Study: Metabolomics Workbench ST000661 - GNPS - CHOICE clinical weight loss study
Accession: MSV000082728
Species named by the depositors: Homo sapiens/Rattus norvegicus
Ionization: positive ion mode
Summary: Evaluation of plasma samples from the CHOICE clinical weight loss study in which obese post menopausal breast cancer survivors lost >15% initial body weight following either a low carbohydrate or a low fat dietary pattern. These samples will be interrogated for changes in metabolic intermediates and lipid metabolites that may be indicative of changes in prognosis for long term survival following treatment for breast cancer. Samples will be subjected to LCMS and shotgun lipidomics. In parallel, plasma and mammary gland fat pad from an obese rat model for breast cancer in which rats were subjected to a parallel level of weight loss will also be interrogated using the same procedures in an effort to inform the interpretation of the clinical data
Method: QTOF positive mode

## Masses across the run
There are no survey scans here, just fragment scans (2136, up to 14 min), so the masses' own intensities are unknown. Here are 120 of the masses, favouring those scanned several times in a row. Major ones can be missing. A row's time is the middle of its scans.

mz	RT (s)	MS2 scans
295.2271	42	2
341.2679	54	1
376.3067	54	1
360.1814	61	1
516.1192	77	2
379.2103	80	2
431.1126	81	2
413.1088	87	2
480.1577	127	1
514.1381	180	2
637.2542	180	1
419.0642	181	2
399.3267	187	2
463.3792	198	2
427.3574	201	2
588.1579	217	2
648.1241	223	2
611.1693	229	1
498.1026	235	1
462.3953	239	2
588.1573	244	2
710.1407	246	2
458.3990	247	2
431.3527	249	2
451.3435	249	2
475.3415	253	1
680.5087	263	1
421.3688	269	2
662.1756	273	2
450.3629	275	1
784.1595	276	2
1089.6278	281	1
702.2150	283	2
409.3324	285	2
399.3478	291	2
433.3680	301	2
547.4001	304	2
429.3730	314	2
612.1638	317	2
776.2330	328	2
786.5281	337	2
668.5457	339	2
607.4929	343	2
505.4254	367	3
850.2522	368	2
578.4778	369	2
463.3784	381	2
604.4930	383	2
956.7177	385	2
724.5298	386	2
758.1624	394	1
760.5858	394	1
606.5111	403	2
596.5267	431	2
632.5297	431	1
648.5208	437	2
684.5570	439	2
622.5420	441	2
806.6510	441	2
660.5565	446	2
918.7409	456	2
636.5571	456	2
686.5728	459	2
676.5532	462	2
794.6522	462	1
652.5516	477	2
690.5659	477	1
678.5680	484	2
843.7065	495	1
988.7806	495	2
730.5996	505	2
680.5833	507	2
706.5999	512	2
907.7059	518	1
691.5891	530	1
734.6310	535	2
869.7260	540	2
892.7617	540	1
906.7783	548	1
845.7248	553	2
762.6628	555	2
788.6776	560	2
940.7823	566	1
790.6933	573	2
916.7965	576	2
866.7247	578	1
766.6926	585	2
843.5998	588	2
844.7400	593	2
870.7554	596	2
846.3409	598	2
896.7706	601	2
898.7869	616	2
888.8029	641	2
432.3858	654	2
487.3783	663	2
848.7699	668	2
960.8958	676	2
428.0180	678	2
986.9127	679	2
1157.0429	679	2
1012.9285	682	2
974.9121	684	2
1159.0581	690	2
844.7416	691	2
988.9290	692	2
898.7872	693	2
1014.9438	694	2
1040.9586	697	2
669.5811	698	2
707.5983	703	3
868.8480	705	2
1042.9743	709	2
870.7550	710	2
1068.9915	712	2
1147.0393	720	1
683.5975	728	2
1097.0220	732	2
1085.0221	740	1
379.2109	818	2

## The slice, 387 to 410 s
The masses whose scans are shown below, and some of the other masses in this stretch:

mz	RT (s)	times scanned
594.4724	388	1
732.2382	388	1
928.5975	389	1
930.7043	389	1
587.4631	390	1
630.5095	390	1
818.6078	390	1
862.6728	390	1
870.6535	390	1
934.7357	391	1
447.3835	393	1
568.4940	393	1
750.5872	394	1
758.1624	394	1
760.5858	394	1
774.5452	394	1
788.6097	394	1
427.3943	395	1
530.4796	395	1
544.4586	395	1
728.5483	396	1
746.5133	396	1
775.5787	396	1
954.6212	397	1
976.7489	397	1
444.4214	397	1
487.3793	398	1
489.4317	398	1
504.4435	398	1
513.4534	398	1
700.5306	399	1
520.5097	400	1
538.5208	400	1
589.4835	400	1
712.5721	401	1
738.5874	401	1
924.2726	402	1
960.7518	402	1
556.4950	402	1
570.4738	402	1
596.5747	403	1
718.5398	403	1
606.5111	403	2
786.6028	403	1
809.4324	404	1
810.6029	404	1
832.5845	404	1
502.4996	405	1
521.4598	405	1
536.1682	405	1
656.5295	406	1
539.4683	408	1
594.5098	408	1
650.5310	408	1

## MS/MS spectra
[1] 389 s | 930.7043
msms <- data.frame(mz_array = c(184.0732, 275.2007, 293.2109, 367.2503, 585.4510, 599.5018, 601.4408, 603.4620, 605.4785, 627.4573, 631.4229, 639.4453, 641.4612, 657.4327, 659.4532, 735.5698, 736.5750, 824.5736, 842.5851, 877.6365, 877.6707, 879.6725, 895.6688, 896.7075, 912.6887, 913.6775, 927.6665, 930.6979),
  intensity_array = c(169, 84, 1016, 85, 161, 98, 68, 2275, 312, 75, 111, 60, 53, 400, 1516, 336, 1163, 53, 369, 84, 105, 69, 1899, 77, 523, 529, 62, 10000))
Mass differences fit NH3 to 913.6775, H2O + NH3 to 895.6688.

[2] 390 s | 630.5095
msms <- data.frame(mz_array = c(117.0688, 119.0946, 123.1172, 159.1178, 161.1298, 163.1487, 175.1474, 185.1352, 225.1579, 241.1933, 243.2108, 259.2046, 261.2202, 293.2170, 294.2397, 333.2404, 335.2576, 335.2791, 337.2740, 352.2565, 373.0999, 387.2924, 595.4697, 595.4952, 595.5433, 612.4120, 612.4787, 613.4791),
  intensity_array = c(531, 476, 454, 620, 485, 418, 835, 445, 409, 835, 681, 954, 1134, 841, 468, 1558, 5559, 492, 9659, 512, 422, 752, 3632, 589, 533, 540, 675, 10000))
Fragments are those of a diacylglycerol. Mass fits DG 36:6, C39H64O5, as [M+NH4]+.
Annotated peaks: 595.4697 = C39H63O4+; 387.2924 = C25H39O3+; 337.2740 = C21H37O3+; 335.2791 = C18H39O5+; 335.2576 = C21H35O3+; 261.2202 = C18H29O+; 259.2046 = C18H27O+; 243.2108 = C18H27+; 175.1474 = C13H19+; 163.1487 = C12H19+; 159.1178 = C12H15+; 123.1172 = C9H15+

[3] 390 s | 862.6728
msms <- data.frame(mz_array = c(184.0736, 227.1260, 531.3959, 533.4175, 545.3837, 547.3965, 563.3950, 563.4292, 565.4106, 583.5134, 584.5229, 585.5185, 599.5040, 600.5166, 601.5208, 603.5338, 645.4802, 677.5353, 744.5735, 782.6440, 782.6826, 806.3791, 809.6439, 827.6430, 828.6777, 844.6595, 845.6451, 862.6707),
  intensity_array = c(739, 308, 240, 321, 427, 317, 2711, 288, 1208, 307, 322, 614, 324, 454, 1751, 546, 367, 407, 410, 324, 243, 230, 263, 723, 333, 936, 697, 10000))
Mass differences fit NH3 to 845.6451, H2O to 844.6595.

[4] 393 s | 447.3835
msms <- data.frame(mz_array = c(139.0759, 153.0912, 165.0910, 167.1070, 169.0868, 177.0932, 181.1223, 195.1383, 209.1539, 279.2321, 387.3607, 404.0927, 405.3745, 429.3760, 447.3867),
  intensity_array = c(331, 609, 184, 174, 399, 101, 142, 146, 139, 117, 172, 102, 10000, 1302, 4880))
Composition C29H51O3+; not identified further.
Annotated peaks: 447.3867 = C29H51O3+ precursor; 429.3760 = C29H49O2+; 405.3745 = C27H49O2+; 153.0912 = C9H13O2+

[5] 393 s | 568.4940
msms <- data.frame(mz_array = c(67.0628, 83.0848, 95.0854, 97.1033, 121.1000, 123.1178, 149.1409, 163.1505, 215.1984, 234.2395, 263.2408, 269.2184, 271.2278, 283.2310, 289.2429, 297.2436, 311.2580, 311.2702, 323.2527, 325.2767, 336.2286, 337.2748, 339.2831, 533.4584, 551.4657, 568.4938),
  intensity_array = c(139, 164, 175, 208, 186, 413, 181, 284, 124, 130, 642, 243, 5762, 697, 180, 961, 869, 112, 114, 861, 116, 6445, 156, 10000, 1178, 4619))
Fragments are those of a diacylglycerol. Mass fits DG 13:0_18:2, C34H62O5, as [M+NH4]+. Chain lengths come from the fragments; sn-positions and double-bond positions are open.
Annotated peaks: 568.4938 = C34H66NO5+ precursor; 551.4657 = C34H63O5+; 533.4584 = C34H61O4+; 337.2748 = C21H37O3+; 311.2580 = C19H35O3+; 297.2436 = C18H33O3+; 271.2278 = C16H31O3+; 123.1178 = C9H15+

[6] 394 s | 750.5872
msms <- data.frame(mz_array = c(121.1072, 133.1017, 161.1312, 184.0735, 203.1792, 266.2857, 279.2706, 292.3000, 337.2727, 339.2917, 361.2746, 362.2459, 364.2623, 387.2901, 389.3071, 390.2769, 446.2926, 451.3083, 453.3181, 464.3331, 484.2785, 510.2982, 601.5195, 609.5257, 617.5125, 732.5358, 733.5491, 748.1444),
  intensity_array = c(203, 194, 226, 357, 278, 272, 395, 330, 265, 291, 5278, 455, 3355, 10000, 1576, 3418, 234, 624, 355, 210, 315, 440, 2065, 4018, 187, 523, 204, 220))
Tentative formulas, best first: C44H80NO8+, score 0.30.

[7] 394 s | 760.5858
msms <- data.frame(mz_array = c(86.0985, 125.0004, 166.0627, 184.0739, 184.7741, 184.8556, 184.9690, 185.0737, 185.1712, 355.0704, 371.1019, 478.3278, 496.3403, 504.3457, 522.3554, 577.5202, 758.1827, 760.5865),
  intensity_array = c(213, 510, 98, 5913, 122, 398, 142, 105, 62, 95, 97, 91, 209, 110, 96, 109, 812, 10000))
PC 34:1, C42H82NO8P, [M+H]+; phosphatidylcholine by its class-specific fragments.
Annotated peaks: 760.5865 = C42H83NO8P+ precursor; 184.0739 = C5H15NO4P+; 125.0004 = C2H6O4P+

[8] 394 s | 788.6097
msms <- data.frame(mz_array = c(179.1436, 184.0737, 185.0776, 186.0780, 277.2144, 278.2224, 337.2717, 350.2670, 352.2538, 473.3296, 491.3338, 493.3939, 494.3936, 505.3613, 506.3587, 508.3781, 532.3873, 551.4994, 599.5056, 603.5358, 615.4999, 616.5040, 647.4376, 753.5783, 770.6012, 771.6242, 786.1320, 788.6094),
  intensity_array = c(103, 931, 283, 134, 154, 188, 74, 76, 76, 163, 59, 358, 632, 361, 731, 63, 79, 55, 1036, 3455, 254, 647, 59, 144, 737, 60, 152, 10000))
Ion formula probably C44H85NO8P+. The selected precursor is its M+2 isotope peak.

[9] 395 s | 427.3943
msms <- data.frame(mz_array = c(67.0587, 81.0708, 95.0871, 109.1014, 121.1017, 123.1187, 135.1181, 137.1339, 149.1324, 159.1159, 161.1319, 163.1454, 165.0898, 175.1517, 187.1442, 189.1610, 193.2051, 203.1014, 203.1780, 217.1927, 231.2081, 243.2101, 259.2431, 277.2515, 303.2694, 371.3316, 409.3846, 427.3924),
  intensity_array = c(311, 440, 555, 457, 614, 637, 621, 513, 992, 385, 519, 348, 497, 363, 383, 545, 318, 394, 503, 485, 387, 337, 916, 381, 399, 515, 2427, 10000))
Composition C30H51O+; not identified further.
Candidates for C30H50O [M+H]+, with the chance of each: cycloartenol, CC(C)=CCCC(C)C1CCC2(C)C3CCC4C(C)(C)C(O)CCC45CC35CCC12C (11%); 3-Epilupeol, C=C(C)C1CCC2(C)CCC3(C)C(CCC4C5(C)CCC(O)C(C)(C)C5CCC43C)C12 (10%); 2,3-Oxidosqualene, CC(C)=CCCC(C)=CCCC(C)=CCCC=C(C)CCC=C(C)CCC1OC1(C)C (4%); other (75%)
Annotated peaks: 427.3924 = C30H51O+ precursor; 409.3846 = C30H49+; 371.3316 = C26H43O+; 303.2694 = C21H35O+; 277.2515 = C19H33O+; 259.2431 = C19H31+; 243.2101 = C18H27+; 161.1319 = C12H17+; 149.1324 = C11H17+; 121.1017 = C9H13+; 109.1014 = C8H13+; 81.0708 = C6H9+

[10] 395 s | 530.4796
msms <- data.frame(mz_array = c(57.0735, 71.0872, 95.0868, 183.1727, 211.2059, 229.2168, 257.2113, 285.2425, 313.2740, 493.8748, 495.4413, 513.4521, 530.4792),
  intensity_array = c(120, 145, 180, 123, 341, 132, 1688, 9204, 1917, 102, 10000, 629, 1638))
Lipid: DG 14:0_14:0 (C31H60O5, [M+NH4]+).
Annotated peaks: 530.4792 = C31H64NO5+ precursor; 513.4521 = C31H61O5+; 495.4413 = C31H59O4+; 313.2740 = C19H37O3+; 285.2425 = C17H33O3+; 257.2113 = C15H29O3+

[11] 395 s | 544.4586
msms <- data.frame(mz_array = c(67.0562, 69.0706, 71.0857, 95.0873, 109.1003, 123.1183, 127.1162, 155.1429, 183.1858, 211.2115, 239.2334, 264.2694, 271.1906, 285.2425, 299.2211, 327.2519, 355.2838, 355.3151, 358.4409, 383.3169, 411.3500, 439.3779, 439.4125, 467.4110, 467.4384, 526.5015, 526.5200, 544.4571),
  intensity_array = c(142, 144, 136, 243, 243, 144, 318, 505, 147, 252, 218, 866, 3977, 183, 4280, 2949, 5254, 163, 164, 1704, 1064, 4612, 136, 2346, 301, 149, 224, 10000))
Composition C31H62NO6+; not identified further. Likely class: Glycerolipids.
Annotated peaks: 544.4571 = C31H62NO6+ precursor; 467.4110 = C29H55O4+; 439.3779 = C27H51O4+; 383.3169 = C23H43O4+; 355.2838 = C21H39O4+; 327.2519 = C19H35O4+; 299.2211 = C17H31O4+; 271.1906 = C15H27O4+; 264.2694 = C18H34N+; 155.1429 = C10H19O+

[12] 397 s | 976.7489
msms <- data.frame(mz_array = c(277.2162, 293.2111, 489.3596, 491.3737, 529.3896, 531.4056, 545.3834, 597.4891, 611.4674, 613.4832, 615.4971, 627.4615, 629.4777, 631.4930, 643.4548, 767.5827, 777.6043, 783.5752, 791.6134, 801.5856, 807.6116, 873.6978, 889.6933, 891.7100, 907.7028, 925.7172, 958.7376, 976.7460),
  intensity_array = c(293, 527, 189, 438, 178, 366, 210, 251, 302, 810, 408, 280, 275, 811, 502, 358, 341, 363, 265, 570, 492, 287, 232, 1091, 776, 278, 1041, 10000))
Mass differences fit H2O to 958.7376.

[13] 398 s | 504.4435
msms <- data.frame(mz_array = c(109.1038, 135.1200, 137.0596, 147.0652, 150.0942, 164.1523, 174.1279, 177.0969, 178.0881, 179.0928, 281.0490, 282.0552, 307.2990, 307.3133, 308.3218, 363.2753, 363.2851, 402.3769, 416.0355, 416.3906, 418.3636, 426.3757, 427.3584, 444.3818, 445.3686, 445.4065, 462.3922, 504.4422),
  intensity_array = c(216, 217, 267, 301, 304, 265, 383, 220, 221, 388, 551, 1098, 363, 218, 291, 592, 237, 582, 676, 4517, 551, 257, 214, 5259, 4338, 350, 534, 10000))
Mass differences fit C3H9N to 445.3686. Tentative formulas, best first: C32H58NO3+, score 0.89. Top candidate: [M+H]+ of C32H57NO3. Assuming C32H58NO3+: assigned ions: 462.3922 C29H52NO3+, 445.4065 C30H53O2+, 445.3686 C29H49O3+, 444.3818 C29H50NO2+, 427.3584 C29H47O2+, 426.3757 C29H48NO+, 416.3906 C28H50NO+, 307.2990 C21H39O+, 174.1279 C12H16N+, 137.0596 C8H9O2+.

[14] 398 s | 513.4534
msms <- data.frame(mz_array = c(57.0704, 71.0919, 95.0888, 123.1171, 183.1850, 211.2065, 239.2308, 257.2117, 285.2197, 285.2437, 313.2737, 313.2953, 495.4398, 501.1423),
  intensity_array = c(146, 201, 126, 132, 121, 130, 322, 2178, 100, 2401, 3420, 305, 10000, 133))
Elutes with scan 10, and together they fit one molecule, C31H60O5, as [M+NH4]+ there and [M+H]+ here. That would make the ion C31H61O5+.
Annotated peaks: 495.4398 = C31H59O4+; 313.2737 = C19H37O3+; 285.2437 = C17H33O3+; 257.2117 = C15H29O3+

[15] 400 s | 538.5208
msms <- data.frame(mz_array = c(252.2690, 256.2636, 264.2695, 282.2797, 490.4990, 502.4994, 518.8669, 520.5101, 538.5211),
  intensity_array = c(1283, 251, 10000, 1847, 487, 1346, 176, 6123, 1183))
Cer 18:1;O2/16:0, C34H67NO3, [M+H]+; ceramide by its class-specific fragments. Double-bond positions are not determined.
Annotated peaks: 538.5211 = C34H68NO3+ precursor; 520.5101 = C34H66NO2+; 502.4994 = C34H64NO+; 490.4990 = C33H64NO+; 282.2797 = C18H36NO+; 264.2695 = C18H34N+; 252.2690 = C17H34N+

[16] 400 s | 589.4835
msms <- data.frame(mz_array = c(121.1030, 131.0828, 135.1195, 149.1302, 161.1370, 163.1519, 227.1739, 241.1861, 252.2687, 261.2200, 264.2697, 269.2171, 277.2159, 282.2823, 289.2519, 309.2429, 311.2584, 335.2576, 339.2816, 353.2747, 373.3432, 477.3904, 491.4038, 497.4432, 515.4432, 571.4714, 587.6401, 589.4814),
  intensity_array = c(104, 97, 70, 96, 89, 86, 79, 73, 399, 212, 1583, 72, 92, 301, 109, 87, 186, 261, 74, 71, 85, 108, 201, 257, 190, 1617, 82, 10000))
Ion formula probably C37H65O5+.

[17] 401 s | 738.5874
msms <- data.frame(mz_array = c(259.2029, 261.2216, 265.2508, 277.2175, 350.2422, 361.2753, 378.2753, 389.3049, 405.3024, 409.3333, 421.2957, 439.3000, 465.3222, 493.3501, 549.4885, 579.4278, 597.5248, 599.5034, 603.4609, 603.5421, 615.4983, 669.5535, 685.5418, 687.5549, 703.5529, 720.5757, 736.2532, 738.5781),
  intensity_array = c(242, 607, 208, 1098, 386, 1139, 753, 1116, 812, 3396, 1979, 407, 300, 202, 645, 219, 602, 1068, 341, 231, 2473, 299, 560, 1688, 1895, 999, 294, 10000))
Mass differences fit H2O to 720.5757, H2O + NH3 to 703.5529.

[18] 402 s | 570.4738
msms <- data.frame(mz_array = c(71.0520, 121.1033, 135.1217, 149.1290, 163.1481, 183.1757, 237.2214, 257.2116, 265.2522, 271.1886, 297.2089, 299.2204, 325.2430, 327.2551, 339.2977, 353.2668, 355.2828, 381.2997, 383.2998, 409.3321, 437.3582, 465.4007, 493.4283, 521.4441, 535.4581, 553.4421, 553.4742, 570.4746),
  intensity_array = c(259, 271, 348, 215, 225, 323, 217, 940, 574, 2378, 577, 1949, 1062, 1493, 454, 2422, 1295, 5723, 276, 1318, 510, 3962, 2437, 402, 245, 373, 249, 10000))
[M+NH4]+ of TG 30:1, C33H60O6 (rule-based lipid annotation).
Annotated peaks: 570.4746 = C33H64NO6+ precursor; 493.4283 = C31H57O4+; 409.3321 = C25H45O4+; 381.2997 = C23H41O4+; 355.2828 = C21H39O4+; 327.2551 = C19H35O4+; 299.2204 = C17H31O4+; 297.2089 = C20H27NO+•; 265.2522 = C18H33O+; 257.2116 = C15H29O3+; 183.1757 = C12H23O+

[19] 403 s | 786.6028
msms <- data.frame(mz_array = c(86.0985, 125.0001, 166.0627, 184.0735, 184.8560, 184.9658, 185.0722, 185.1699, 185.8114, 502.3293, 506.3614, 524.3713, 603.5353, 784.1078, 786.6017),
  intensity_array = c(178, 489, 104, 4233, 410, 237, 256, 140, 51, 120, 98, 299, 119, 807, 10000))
Fragments are those of a phosphatidylcholine. Mass fits PC 36:2, C44H84NO8P, as [M+H]+. Sum composition; the individual chains are not resolved.
Annotated peaks: 786.6017 = C44H85NO8P+ precursor; 524.3713 = C26H55NO7P+; 184.0735 = C5H15NO4P+; 125.0001 = C2H6O4P+

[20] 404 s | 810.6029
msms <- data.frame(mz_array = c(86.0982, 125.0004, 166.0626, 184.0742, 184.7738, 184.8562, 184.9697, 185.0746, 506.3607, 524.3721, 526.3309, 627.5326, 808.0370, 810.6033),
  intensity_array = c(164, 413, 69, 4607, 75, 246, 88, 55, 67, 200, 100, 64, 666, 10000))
PC 38:4, C46H84NO8P, [M+H]+; phosphatidylcholine by its class-specific fragments.
Annotated peaks: 810.6033 = C46H85NO8P+ precursor; 524.3721 = C26H55NO7P+; 184.0742 = C5H15NO4P+; 125.0004 = C2H6O4P+

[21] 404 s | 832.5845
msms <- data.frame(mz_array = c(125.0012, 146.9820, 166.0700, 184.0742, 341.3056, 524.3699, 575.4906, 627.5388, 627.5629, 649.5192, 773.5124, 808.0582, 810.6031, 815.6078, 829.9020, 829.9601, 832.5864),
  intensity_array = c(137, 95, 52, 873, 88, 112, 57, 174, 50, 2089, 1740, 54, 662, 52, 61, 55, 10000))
Comes out with scan 20, and together they fit one molecule, C46H84NO8P, as [M+H]+ there and [M+Na]+ here. Likely the lipid PC 38:4 (C46H84NO8P, [M+Na]+). This ion alone may not settle the call.
Annotated peaks: 832.5864 = C46H84NNaO8P+ precursor; 773.5124 = C43H75NaO8P+; 341.3056 = C21H41O3+; 146.9820 = C2H5NaO4P+

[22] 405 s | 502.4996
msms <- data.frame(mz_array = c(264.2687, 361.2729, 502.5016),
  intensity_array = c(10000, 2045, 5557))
Comes out with scan 15, and together they fit one molecule, C34H67NO3, as [M+H]+ there and [M+H-2H2O]+ here. So this ion is probably C34H64NO+.
Annotated peaks: 502.5016 = C34H64NO+ precursor; 264.2687 = C18H34N+

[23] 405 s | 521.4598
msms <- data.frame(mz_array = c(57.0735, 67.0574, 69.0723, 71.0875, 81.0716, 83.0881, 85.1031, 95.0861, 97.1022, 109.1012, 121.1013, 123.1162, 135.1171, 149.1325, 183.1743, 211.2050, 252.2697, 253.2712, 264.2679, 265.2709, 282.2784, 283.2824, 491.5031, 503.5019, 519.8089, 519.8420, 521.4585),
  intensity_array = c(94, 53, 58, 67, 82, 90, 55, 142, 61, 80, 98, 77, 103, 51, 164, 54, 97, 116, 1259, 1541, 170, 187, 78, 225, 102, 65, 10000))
Ion formula probably C33H61O4+. This ion alone may not settle the call.

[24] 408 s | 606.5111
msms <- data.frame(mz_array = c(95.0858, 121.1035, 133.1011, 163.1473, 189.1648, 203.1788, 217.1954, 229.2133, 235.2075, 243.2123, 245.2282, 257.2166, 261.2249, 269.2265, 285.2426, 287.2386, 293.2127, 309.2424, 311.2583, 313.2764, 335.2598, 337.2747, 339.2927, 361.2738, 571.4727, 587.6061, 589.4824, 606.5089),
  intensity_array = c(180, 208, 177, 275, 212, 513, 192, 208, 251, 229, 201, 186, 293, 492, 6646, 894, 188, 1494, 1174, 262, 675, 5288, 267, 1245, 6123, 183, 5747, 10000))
Level 3: DG 34:4 | C37H64O5 | [M+NH4]+.
Annotated peaks: 606.5089 = C37H68NO5+ precursor; 589.4824 = C37H65O5+; 571.4727 = C37H63O4+; 361.2738 = C23H37O3+; 337.2747 = C21H37O3+; 335.2598 = C21H35O3+; 311.2583 = C19H35O3+; 309.2424 = C19H33O3+; 287.2386 = C20H31O+; 285.2426 = C17H33O3+; 269.2265 = C20H29+; 203.1788 = C15H23+

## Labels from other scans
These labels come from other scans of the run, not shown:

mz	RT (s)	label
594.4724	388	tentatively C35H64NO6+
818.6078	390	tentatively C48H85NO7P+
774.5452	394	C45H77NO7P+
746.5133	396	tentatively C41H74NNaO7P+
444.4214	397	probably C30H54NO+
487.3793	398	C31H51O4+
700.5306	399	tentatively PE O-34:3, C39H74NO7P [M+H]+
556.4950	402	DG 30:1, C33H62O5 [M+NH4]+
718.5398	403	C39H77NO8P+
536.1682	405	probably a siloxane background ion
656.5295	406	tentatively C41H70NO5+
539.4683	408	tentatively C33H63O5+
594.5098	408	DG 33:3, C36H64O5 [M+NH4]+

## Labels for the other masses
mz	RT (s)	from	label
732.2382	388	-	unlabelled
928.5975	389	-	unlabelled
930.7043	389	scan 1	unlabelled
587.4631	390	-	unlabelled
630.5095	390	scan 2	DG 36:6, C39H64O5 [M+NH4]+
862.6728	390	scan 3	unlabelled
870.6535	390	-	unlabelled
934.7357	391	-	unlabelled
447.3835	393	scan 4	C29H51O3+
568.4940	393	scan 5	DG 13:0_18:2, C34H62O5 [M+NH4]+
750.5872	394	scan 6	unlabelled
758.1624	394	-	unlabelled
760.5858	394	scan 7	PC 34:1, C42H82NO8P [M+H]+
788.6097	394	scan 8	perhaps an isotope peak of C44H85NO8P+
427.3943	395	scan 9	C30H51O+
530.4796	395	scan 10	DG 14:0_14:0, C31H60O5 [M+NH4]+
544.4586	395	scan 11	C31H62NO6+
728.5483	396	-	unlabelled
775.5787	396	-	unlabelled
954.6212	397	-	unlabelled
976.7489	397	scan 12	unlabelled
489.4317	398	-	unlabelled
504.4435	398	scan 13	unlabelled
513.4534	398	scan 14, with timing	probably [M+H]+ of the molecule that gives 530.4796 (DG 14:0_14:0)
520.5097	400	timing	probably [M+H-H2O]+ of the molecule that gives 538.5208 (Cer 18:1;O2/16:0)
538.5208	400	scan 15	Cer 18:1;O2/16:0, C34H67NO3 [M+H]+
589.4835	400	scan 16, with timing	probably [M+H]+ of the molecule that gives 606.5111 (DG 34:4)
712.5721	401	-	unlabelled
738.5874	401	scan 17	unlabelled
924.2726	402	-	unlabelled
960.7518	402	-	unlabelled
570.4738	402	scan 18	TG 30:1, C33H60O6 [M+NH4]+
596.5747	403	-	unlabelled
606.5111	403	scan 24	DG 34:4, C37H64O5 [M+NH4]+
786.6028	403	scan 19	PC 36:2, C44H84NO8P [M+H]+
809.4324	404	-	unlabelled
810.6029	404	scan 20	PC 38:4, C46H84NO8P [M+H]+
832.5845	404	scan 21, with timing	probably [M+Na]+ of the molecule that gives 810.6029 (PC 38:4)
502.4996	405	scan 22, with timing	probably [M+H-2H2O]+ of the molecule that gives 538.5208 (Cer 18:1;O2/16:0)
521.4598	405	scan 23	tentatively C33H61O4+
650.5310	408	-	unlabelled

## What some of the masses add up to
- At 395 s, 2 masses probably come from one molecule, DG 14:0_14:0 (C31H60O5): 530.4796 [M+NH4]+ and 513.4534 [M+H]+.
- At 400 s, 3 masses probably come from one molecule, Cer 18:1;O2/16:0 (C34H67NO3): 538.5208 [M+H]+, 520.5097 [M+H-H2O]+ and 502.4996 [M+H-2H2O]+.
- At 403 s, 2 masses probably come from one molecule, DG 34:4 (C37H64O5): 606.5111 [M+NH4]+ and 589.4835 [M+H]+.
- At 404 s, 2 masses probably come from one molecule, PC 38:4 (C46H84NO8P): 810.6029 [M+H]+ and 832.5845 [M+Na]+.